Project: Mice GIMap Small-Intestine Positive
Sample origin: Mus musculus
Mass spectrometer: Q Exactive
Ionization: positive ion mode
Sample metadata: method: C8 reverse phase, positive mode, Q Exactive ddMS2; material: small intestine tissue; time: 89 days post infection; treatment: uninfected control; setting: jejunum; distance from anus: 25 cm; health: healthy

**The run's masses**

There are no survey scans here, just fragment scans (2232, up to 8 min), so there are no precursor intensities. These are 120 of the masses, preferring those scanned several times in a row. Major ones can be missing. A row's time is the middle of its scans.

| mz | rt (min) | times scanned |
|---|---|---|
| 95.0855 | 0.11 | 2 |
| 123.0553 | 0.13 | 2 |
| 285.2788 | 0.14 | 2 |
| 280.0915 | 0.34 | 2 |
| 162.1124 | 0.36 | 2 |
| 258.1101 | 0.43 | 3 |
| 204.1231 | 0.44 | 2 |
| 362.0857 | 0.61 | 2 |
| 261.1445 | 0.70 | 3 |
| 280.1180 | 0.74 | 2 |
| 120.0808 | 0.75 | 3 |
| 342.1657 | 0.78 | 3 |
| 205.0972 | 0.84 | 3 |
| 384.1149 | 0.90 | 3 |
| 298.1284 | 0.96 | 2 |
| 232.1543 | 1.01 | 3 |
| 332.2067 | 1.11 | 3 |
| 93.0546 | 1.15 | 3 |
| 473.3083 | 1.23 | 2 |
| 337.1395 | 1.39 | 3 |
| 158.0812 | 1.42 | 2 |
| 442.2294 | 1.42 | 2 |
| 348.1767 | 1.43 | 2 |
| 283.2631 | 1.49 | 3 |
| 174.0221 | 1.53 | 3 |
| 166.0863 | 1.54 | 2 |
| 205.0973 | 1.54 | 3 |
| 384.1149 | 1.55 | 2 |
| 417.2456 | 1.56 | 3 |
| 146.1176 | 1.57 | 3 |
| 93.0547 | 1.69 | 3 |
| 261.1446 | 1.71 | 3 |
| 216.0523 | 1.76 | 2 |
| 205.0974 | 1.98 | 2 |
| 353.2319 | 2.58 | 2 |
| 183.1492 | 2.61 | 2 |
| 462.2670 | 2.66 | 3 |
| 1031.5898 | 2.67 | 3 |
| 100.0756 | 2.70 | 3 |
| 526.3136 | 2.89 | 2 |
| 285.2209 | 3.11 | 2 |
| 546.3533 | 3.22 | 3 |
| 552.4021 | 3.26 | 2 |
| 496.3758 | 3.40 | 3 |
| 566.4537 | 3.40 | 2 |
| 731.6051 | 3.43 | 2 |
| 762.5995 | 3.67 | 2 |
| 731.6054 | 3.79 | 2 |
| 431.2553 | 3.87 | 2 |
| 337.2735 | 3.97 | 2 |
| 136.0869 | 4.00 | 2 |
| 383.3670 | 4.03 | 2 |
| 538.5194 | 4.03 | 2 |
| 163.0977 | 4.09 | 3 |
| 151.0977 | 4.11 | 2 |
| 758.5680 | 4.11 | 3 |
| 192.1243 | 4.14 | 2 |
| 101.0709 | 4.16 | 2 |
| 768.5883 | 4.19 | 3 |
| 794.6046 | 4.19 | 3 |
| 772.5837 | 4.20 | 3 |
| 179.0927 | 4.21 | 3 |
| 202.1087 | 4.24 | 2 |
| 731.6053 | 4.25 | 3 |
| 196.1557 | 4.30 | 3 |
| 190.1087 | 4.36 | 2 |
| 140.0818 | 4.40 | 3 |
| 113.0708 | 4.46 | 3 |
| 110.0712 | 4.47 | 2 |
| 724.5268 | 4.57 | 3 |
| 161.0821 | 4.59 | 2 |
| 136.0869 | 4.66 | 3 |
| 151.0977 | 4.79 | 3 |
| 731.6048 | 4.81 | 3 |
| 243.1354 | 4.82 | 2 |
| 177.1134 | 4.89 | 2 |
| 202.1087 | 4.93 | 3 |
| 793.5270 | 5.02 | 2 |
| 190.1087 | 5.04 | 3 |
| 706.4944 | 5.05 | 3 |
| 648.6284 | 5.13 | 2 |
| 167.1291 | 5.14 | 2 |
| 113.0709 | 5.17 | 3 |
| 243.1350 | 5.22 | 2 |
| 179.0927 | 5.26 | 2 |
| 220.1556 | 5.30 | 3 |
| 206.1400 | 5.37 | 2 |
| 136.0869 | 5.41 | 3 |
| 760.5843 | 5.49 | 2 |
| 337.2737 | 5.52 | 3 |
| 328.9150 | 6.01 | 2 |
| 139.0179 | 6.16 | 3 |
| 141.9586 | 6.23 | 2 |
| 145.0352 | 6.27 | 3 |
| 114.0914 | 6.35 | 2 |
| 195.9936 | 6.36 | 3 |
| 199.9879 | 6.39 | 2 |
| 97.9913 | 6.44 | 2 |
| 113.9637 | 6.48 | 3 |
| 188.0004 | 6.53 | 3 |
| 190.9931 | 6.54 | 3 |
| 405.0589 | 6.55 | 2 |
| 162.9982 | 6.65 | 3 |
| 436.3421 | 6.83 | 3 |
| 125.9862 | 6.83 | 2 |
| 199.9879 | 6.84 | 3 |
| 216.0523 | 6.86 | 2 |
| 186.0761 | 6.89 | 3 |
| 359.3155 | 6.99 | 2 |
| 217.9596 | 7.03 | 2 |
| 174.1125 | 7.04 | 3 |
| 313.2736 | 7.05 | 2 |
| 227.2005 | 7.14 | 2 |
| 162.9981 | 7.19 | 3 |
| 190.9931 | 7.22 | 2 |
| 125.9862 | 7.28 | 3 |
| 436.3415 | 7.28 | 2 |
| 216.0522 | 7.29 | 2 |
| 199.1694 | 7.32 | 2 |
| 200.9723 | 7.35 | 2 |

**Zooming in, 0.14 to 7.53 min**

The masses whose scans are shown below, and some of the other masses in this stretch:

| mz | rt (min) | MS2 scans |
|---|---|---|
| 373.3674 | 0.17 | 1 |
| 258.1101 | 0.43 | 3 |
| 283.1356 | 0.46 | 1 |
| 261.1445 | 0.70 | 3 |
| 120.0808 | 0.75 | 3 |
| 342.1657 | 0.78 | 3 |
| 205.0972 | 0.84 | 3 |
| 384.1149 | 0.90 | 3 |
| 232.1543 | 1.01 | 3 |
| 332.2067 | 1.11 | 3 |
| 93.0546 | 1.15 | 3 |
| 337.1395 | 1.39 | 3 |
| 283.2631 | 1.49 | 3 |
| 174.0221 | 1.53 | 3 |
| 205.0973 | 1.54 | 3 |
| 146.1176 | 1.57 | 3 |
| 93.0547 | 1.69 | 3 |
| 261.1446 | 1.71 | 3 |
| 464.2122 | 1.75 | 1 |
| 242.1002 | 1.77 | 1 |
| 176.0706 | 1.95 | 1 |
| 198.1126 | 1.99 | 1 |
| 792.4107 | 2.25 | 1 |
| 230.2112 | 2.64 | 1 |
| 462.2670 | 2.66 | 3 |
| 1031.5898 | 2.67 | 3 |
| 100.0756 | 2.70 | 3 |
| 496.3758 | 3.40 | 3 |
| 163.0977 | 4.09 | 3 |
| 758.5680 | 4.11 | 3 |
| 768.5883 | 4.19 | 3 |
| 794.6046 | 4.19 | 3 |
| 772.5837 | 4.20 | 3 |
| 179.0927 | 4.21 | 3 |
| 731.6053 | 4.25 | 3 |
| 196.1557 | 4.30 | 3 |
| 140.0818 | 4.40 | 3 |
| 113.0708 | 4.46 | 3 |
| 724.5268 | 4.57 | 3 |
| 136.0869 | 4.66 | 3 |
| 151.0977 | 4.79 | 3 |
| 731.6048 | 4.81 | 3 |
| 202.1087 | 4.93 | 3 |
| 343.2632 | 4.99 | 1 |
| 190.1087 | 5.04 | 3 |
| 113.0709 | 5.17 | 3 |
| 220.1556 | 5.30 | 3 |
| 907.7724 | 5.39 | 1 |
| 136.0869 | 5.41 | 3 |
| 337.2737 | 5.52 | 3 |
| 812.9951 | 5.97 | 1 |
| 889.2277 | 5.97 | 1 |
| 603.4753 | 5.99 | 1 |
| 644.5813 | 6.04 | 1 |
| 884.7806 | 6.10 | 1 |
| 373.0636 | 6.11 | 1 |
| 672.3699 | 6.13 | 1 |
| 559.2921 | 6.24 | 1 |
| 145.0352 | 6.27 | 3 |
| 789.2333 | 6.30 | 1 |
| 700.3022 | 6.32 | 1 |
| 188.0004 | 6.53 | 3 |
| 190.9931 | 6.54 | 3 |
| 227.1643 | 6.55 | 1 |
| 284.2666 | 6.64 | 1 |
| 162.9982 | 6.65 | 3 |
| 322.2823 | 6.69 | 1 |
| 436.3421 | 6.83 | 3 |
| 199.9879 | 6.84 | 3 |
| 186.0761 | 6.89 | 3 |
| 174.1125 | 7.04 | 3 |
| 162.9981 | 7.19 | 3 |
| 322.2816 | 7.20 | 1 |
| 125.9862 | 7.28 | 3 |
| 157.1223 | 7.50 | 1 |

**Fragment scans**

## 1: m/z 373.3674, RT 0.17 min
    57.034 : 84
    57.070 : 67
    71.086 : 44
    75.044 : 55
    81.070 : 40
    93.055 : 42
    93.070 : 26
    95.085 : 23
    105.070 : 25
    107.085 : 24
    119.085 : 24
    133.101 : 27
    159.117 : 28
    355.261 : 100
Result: The ion is C23H49O3+. Likely class: Glycerolipids.
Fragment ions:
- 57.034 C3H5O+
- 57.070 C4H9+
- 71.086 C5H11+
- 75.044 C3H7O2+
- 81.070 C6H9+
- 93.055 C3H9O3+
- 93.070 C7H9+
- 95.085 C7H11+
- 107.085 C8H11+

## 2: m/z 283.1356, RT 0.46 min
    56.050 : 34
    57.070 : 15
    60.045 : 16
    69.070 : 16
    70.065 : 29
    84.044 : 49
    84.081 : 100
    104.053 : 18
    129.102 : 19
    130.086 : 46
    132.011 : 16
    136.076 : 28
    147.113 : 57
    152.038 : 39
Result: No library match. No confident formula. Low-mass fragments fit 70.065 C4H8N+, 69.070 C5H9+, 60.045 C2H6NO+, 57.070 C4H9+, 56.050 C3H6N+.

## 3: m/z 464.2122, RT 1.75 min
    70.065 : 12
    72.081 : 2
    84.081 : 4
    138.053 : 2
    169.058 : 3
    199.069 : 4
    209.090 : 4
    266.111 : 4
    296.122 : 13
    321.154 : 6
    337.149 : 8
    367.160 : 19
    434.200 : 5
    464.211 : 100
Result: C19H31N5NaO7+; most likely C19H31N5O7 as [M+Na]+. No structure assigned. Likely class: Polypeptides.
Fragment ions:
- 70.065 C4H8N+
- 72.081 C4H10N+
- 84.081 C5H10N+
- 138.053 C5H9NNaO2+
- 169.058 C5H10N2NaO3+
- 199.069 C6H12N2NaO4+
- 209.090 C8H14N2NaO3+
- 266.111 C10H17N3NaO4+
- 296.122 C11H19N3NaO5+
- 321.154 C13H22N4NaO4+
- 337.149 C13H22N4NaO5+
- 434.200 C18H29N5NaO6+ (loss of CH2O)
- 464.211 C19H31N5NaO7+ (precursor)
Ranked candidates for C19H31N5O7 [M+Na]+:
- CC(NC(=O)C1CCCN1C(=O)C(C)NC(=O)C(N)CO)C(=O)N1CCCC1C(=O)O (in silico) 21%
- something else 79%

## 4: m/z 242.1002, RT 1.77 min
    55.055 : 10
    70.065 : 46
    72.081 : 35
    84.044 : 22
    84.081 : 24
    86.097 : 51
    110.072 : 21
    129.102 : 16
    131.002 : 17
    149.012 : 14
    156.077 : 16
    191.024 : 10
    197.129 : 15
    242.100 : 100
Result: C9H17NNaO5+; most likely C9H17NO5 as [M+Na]+. No structure assigned.
Fragment ions:
- 55.055 C4H7+
- 70.065 C4H8N+
- 72.081 C4H10N+
- 84.044 C4H6NO+
- 84.081 C5H10N+
- 86.097 C5H12N+
- 242.100 C9H17NNaO5+ (precursor)
Ranked candidates for C9H17NO5 [M+Na]+:
- pantothenic acid, CC(C)(CO)C(O)C(=O)NCCC(=O)O 35%
- CC(C)(CO)C(O)C(=O)OCCC(N)=O 4%
- something else 61%

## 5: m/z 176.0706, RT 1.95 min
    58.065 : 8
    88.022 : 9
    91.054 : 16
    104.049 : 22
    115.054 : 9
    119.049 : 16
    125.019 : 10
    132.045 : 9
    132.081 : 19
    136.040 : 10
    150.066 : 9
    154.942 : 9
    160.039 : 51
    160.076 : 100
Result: The ion is C10H10NO2+.
Fragment ions:
- 91.054 C7H7+ (loss of C3H3NO2)
- 104.049 C7H6N+ (loss of C3H4O2)
- 115.054 C9H7+ (loss of CH3NO2)
- 119.049 C8H7O+ (loss of C2H3NO)
- 132.045 C8H6NO+ (loss of C2H4O)
- 132.081 C9H10N+ (loss of CO2)
- 136.040 C7H6NO2+ (loss of C3H4)
- 160.039 C9H6NO2+ (loss of CH4)

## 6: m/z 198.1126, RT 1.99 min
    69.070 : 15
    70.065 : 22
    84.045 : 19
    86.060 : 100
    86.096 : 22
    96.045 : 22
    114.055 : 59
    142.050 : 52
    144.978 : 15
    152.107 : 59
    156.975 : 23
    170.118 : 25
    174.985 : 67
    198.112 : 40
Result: The ion is C10H16NO3+.
Fragment ions:
- 69.070 C5H9+
- 70.065 C4H8N+
- 84.045 C4H6NO+
- 86.060 C4H8NO+
- 86.096 C5H12N+
- 96.045 C5H6NO+
- 114.055 C5H8NO2+ (loss of C5H8O)
- 142.050 C6H8NO3+ (loss of C4H8)
- 152.107 C9H14NO+ (loss of CH2O2)
- 170.118 C9H16NO2+ (loss of CO)
- 198.112 C10H16NO3+ (precursor)

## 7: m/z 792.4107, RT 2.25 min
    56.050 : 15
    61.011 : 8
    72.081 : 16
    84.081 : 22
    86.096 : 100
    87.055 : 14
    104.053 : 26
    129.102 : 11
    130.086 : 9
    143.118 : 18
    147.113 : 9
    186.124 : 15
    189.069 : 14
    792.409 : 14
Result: Tentative composition C33H62N9O9S2+.
Fragment ions:
- 56.050 C3H6N+
- 61.011 C2H5S+
- 72.081 C4H10N+
- 84.081 C5H10N+
- 86.096 C5H12N+
- 87.055 C3H7N2O+
- 104.053 C4H10NS+
- 129.102 C6H13N2O+
- 130.086 C6H12NO2+
- 143.118 C7H15N2O+
- 147.113 C6H15N2O2+
- 186.124 C8H16N3O2+
- 792.409 C33H62N9O9S2+ (precursor)

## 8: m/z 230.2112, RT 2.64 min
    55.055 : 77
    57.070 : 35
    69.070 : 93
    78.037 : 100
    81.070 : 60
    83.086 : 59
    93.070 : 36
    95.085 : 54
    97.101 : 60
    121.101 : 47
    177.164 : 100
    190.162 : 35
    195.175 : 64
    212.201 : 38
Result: C13H28NO2+; most likely C13H27NO2 as [M+H]+. No structure assigned. Likely class: Fatty Acyls.
Fragment ions:
- 55.055 C4H7+
- 57.070 C4H9+
- 69.070 C5H9+
- 81.070 C6H9+
- 83.086 C6H11+
- 93.070 C7H9+
- 95.085 C7H11+
- 97.101 C7H13+
- 121.101 C9H13+
- 177.164 C13H21+ (loss of 2 H2O + NH3)
- 195.175 C13H23O+ (loss of H2O + NH3)
- 212.201 C13H26NO+ (loss of H2O)
Ranked candidates for C13H27NO2 [M+H]+:
- NC(=O)CCCCCCCCCCCCO (in silico) 7%
- 13-amino-tridecanoic acid, NCCCCCCCCCCCCC(=O)O 5%
- 12-aminotridecanoic acid, CC(N)CCCCCCCCCCC(=O)O 5%
- something else 83%

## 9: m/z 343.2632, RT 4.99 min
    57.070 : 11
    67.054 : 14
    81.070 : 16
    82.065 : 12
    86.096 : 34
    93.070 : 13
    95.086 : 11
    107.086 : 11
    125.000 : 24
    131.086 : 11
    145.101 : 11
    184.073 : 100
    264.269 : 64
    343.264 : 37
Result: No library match. No confident formula. Low-mass fragments fit 145.101 C11H13+, 131.086 C10H11+, 107.086 C8H11+, 95.086 C7H11+, 93.070 C7H9+, 86.096 C5H12N+, 82.065 C5H8N+, 81.070 C6H9+, 67.054 C5H7+, 57.070 C4H9+.

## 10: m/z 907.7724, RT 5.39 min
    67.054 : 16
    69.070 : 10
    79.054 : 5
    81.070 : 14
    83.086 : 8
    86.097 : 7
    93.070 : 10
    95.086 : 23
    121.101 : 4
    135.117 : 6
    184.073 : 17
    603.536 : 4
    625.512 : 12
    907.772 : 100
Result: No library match. No confident formula. Low-mass fragments fit 135.117 C10H15+, 121.101 C9H13+, 95.086 C7H11+, 93.070 C7H9+, 86.097 C5H12N+, 83.086 C6H11+, 81.070 C6H9+, 79.054 C6H7+, 69.070 C5H9+, 67.054 C5H7+.

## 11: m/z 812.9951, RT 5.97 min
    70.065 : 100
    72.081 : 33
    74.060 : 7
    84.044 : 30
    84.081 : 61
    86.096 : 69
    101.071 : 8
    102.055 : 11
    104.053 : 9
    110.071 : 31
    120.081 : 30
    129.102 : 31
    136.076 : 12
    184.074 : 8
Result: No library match. No confident formula. Low-mass fragments fit 136.076 C8H10NO+, 129.102 C6H13N2O+, 120.081 C8H10N+, 110.071 C5H8N3+, 102.055 C4H8NO2+, 101.071 C4H9N2O+, 86.096 C5H12N+, 84.081 C5H10N+, 84.044 C4H6NO+, 74.060 C3H8NO+, 72.081 C4H10N+, 70.065 C4H8N+.

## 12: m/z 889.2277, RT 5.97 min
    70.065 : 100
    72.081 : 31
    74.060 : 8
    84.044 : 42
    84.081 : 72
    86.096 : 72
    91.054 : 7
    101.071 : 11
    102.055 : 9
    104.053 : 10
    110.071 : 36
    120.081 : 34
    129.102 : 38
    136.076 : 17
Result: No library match. No confident formula. Low-mass fragments fit 136.076 C8H10NO+, 129.102 C6H13N2O+, 120.081 C8H10N+, 110.071 C5H8N3+, 102.055 C4H8NO2+, 101.071 C4H9N2O+, 91.054 C7H7+, 86.096 C5H12N+, 84.081 C5H10N+, 84.044 C4H6NO+, 74.060 C3H8NO+, 72.081 C4H10N+, 70.065 C4H8N+.

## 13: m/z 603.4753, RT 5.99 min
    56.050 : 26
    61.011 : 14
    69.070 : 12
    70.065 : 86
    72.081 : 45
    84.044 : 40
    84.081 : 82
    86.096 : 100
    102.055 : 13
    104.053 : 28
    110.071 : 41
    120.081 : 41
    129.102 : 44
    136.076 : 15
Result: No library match. No confident formula. Low-mass fragments fit 136.076 C8H10NO+, 129.102 C6H13N2O+, 120.081 C8H10N+, 110.071 C5H8N3+, 102.055 C4H8NO2+, 86.096 C5H12N+, 84.081 C5H10N+, 84.044 C4H6NO+, 72.081 C4H10N+, 70.065 C4H8N+, 69.070 C5H9+, 56.050 C3H6N+.

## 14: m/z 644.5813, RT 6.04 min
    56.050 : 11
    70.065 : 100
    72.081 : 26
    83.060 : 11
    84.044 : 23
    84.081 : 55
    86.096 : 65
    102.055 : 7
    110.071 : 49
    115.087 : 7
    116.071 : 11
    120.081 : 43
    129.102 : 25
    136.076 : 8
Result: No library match. Formula candidates: C38H78NO6+ 0.50. Low-mass fragments fit 136.076 C8H10NO+, 129.102 C6H13N2O+, 120.081 C8H10N+, 116.071 C5H10NO2+, 115.087 C5H11N2O+, 110.071 C5H8N3+, 102.055 C4H8NO2+, 86.096 C5H12N+, 84.081 C5H10N+, 84.044 C4H6NO+, 83.060 C4H7N2+, 72.081 C4H10N+, 70.065 C4H8N+, 56.050 C3H6N+.

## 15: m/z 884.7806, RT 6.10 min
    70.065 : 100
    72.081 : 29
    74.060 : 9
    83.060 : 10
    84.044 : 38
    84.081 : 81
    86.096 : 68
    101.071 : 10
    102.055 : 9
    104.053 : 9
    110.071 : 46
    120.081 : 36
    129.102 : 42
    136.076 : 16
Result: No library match. No confident formula. Low-mass fragments fit 136.076 C8H10NO+, 129.102 C6H13N2O+, 120.081 C8H10N+, 110.071 C5H8N3+, 102.055 C4H8NO2+, 101.071 C4H9N2O+, 86.096 C5H12N+, 84.081 C5H10N+, 84.044 C4H6NO+, 83.060 C4H7N2+, 74.060 C3H8NO+, 72.081 C4H10N+, 70.065 C4H8N+.

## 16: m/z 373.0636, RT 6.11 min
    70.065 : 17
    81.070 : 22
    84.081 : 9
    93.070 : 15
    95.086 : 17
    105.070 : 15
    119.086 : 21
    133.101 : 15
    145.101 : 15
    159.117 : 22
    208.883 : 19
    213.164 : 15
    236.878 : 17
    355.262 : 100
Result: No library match. No confident formula. Low-mass fragments fit 159.117 C12H15+, 145.101 C11H13+, 133.101 C10H13+, 119.086 C9H11+, 105.070 C8H9+, 95.086 C7H11+, 93.070 C7H9+, 84.081 C5H10N+, 81.070 C6H9+, 70.065 C4H8N+.

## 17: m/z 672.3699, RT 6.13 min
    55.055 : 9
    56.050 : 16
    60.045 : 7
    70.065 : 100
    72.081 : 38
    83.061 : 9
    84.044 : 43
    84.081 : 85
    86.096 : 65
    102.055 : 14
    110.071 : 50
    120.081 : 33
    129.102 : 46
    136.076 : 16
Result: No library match. Formula candidates: C32H54N3O12+ 0.11. Low-mass fragments fit 136.076 C8H10NO+, 129.102 C6H13N2O+, 120.081 C8H10N+, 110.071 C5H8N3+, 102.055 C4H8NO2+, 86.096 C5H12N+, 84.081 C5H10N+, 84.044 C4H6NO+, 83.061 C4H7N2+, 72.081 C4H10N+, 70.065 C4H8N+, 60.045 C2H6NO+, 56.050 C3H6N+, 55.055 C4H7+.

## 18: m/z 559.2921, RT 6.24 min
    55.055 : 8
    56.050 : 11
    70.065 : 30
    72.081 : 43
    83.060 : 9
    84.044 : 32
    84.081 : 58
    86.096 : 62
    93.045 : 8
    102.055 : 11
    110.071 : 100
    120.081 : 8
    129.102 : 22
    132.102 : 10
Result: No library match. No confident formula. Low-mass fragments fit 132.102 C6H14NO2+, 129.102 C6H13N2O+, 120.081 C8H10N+, 110.071 C5H8N3+, 102.055 C4H8NO2+, 93.045 C5H5N2+, 86.096 C5H12N+, 84.081 C5H10N+, 84.044 C4H6NO+, 83.060 C4H7N2+, 72.081 C4H10N+, 70.065 C4H8N+, 56.050 C3H6N+, 55.055 C4H7+.

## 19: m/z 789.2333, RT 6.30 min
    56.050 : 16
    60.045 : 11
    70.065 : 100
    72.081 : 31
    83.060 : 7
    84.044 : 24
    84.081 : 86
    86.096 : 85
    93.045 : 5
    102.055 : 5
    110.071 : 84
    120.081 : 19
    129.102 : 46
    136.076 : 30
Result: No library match. No confident formula. Low-mass fragments fit 136.076 C8H10NO+, 129.102 C6H13N2O+, 120.081 C8H10N+, 110.071 C5H8N3+, 93.045 C5H5N2+, 86.096 C5H12N+, 84.081 C5H10N+, 84.044 C4H6NO+, 83.060 C4H7N2+, 72.081 C4H10N+, 70.065 C4H8N+, 60.045 C2H6NO+, 56.050 C3H6N+.

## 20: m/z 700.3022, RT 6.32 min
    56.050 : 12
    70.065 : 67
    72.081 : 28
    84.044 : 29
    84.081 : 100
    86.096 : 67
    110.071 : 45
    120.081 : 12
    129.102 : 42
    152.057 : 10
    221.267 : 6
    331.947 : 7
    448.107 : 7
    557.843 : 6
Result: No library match. No confident formula. Low-mass fragments fit 129.102 C6H13N2O+, 120.081 C8H10N+, 110.071 C5H8N3+, 86.096 C5H12N+, 84.081 C5H10N+, 84.044 C4H6NO+, 72.081 C4H10N+, 70.065 C4H8N+, 56.050 C3H6N+.

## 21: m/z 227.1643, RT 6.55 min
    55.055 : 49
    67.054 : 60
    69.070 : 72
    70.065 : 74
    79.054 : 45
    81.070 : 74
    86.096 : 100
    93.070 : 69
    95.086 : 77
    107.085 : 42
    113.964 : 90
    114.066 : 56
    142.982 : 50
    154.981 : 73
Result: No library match. No confident formula. Low-mass fragments fit 107.085 C8H11+, 95.086 C7H11+, 93.070 C7H9+, 81.070 C6H9+, 79.054 C6H7+, 69.070 C5H9+, 67.054 C5H7+, 55.055 C4H7+.

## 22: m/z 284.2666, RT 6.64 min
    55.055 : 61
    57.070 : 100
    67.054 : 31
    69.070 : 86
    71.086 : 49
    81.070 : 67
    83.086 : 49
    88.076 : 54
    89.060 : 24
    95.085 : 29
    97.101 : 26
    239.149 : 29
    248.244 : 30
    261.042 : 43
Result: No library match. No confident formula. Low-mass fragments fit 83.086 C6H11+, 81.070 C6H9+, 71.086 C5H11+, 69.070 C5H9+, 67.054 C5H7+, 57.070 C4H9+, 55.055 C4H7+.

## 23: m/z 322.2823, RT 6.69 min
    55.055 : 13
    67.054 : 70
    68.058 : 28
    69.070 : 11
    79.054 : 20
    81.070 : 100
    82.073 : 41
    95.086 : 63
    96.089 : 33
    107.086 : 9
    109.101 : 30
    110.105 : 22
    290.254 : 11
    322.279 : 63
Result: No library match. No confident formula. Low-mass fragments fit 109.101 C8H13+, 107.086 C8H11+, 95.086 C7H11+, 81.070 C6H9+, 79.054 C6H7+, 69.070 C5H9+, 67.054 C5H7+, 55.055 C4H7+.

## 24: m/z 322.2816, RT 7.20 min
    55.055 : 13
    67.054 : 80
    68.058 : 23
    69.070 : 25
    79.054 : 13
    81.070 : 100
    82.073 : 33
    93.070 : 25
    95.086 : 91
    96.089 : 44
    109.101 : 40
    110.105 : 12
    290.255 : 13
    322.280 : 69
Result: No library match. No confident formula. Precursor loses CH4O to 290.255. Low-mass fragments fit 109.101 C8H13+, 95.086 C7H11+, 93.070 C7H9+, 81.070 C6H9+, 79.054 C6H7+, 69.070 C5H9+, 67.054 C5H7+, 55.055 C4H7+.

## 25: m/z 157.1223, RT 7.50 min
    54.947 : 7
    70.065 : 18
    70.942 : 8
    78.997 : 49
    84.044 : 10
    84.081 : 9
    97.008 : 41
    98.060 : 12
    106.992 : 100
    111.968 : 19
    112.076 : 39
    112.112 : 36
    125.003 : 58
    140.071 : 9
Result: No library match. No confident formula. Low-mass fragments fit 112.112 C7H14N+, 112.076 C6H10NO+, 98.060 C5H8NO+, 84.081 C5H10N+, 84.044 C4H6NO+.

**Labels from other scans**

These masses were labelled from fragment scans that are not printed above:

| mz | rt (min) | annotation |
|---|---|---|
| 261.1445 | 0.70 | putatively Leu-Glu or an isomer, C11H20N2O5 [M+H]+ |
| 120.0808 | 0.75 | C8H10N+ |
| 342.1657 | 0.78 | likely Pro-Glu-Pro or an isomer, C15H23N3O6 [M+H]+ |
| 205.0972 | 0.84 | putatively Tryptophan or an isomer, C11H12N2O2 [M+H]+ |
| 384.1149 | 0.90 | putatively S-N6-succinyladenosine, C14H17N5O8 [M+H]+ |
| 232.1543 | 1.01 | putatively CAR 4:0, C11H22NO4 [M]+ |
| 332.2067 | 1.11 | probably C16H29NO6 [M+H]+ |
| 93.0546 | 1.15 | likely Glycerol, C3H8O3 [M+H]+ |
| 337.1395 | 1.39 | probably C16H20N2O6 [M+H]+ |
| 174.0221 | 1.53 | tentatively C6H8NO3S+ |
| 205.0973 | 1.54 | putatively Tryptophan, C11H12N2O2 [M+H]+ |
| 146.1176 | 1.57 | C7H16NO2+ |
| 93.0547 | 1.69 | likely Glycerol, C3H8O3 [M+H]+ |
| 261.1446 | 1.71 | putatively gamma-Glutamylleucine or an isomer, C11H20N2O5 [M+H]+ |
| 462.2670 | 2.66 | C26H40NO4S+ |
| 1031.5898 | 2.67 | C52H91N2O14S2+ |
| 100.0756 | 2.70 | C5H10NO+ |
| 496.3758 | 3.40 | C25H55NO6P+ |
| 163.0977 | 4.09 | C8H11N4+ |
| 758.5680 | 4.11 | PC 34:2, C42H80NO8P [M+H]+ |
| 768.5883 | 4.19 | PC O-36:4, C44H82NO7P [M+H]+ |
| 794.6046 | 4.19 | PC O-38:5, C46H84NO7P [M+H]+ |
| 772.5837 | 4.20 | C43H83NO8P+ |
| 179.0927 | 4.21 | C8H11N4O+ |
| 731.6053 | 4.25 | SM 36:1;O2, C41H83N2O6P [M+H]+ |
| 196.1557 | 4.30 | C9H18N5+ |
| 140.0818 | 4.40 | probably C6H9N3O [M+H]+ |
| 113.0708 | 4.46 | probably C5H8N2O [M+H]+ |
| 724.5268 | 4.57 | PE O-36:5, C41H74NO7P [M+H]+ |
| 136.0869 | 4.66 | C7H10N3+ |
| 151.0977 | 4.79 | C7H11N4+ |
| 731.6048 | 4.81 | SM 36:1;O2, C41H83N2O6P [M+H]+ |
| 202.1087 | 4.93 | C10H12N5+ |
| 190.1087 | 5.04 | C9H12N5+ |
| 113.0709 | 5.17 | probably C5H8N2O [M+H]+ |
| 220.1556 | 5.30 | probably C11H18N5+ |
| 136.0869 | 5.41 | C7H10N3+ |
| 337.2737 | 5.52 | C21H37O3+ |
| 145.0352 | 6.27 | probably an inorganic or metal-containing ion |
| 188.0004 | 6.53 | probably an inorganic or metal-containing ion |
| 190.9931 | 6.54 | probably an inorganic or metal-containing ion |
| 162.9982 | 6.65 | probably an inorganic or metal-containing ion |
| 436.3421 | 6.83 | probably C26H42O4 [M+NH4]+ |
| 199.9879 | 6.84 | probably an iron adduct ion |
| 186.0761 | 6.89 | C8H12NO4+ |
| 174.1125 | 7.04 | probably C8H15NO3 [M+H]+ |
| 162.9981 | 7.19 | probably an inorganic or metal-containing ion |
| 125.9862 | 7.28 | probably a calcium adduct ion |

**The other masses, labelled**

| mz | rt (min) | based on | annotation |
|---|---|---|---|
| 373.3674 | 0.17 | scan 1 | C23H49O3+ |
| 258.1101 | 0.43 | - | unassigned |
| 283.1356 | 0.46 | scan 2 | unassigned |
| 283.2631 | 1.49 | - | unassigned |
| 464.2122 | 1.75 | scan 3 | probably C19H31N5O7 [M+Na]+ |
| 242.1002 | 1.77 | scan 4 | probably C9H17NO5 [M+Na]+ |
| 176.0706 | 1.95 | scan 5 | C10H10NO2+ |
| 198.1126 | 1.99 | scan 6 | C10H16NO3+ |
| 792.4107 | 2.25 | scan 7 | tentatively C33H62N9O9S2+ |
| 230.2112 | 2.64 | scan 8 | probably C13H27NO2 [M+H]+ |
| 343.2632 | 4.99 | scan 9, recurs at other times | unassigned (perhaps background, or a peak's tail) |
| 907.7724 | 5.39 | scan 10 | unassigned |
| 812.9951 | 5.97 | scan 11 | unassigned |
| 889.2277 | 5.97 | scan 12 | unassigned |
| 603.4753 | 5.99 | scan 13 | unassigned |
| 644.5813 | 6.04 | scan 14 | unassigned |
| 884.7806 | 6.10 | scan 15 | unassigned |
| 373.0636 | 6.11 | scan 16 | unassigned |
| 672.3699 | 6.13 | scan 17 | unassigned |
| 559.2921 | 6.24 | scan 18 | unassigned |
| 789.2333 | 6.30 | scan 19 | unassigned |
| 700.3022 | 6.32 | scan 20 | unassigned |
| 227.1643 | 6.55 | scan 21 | unassigned |
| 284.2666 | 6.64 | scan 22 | unassigned |
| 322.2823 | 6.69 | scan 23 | unassigned |
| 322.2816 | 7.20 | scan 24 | unassigned |
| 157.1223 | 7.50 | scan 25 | unassigned |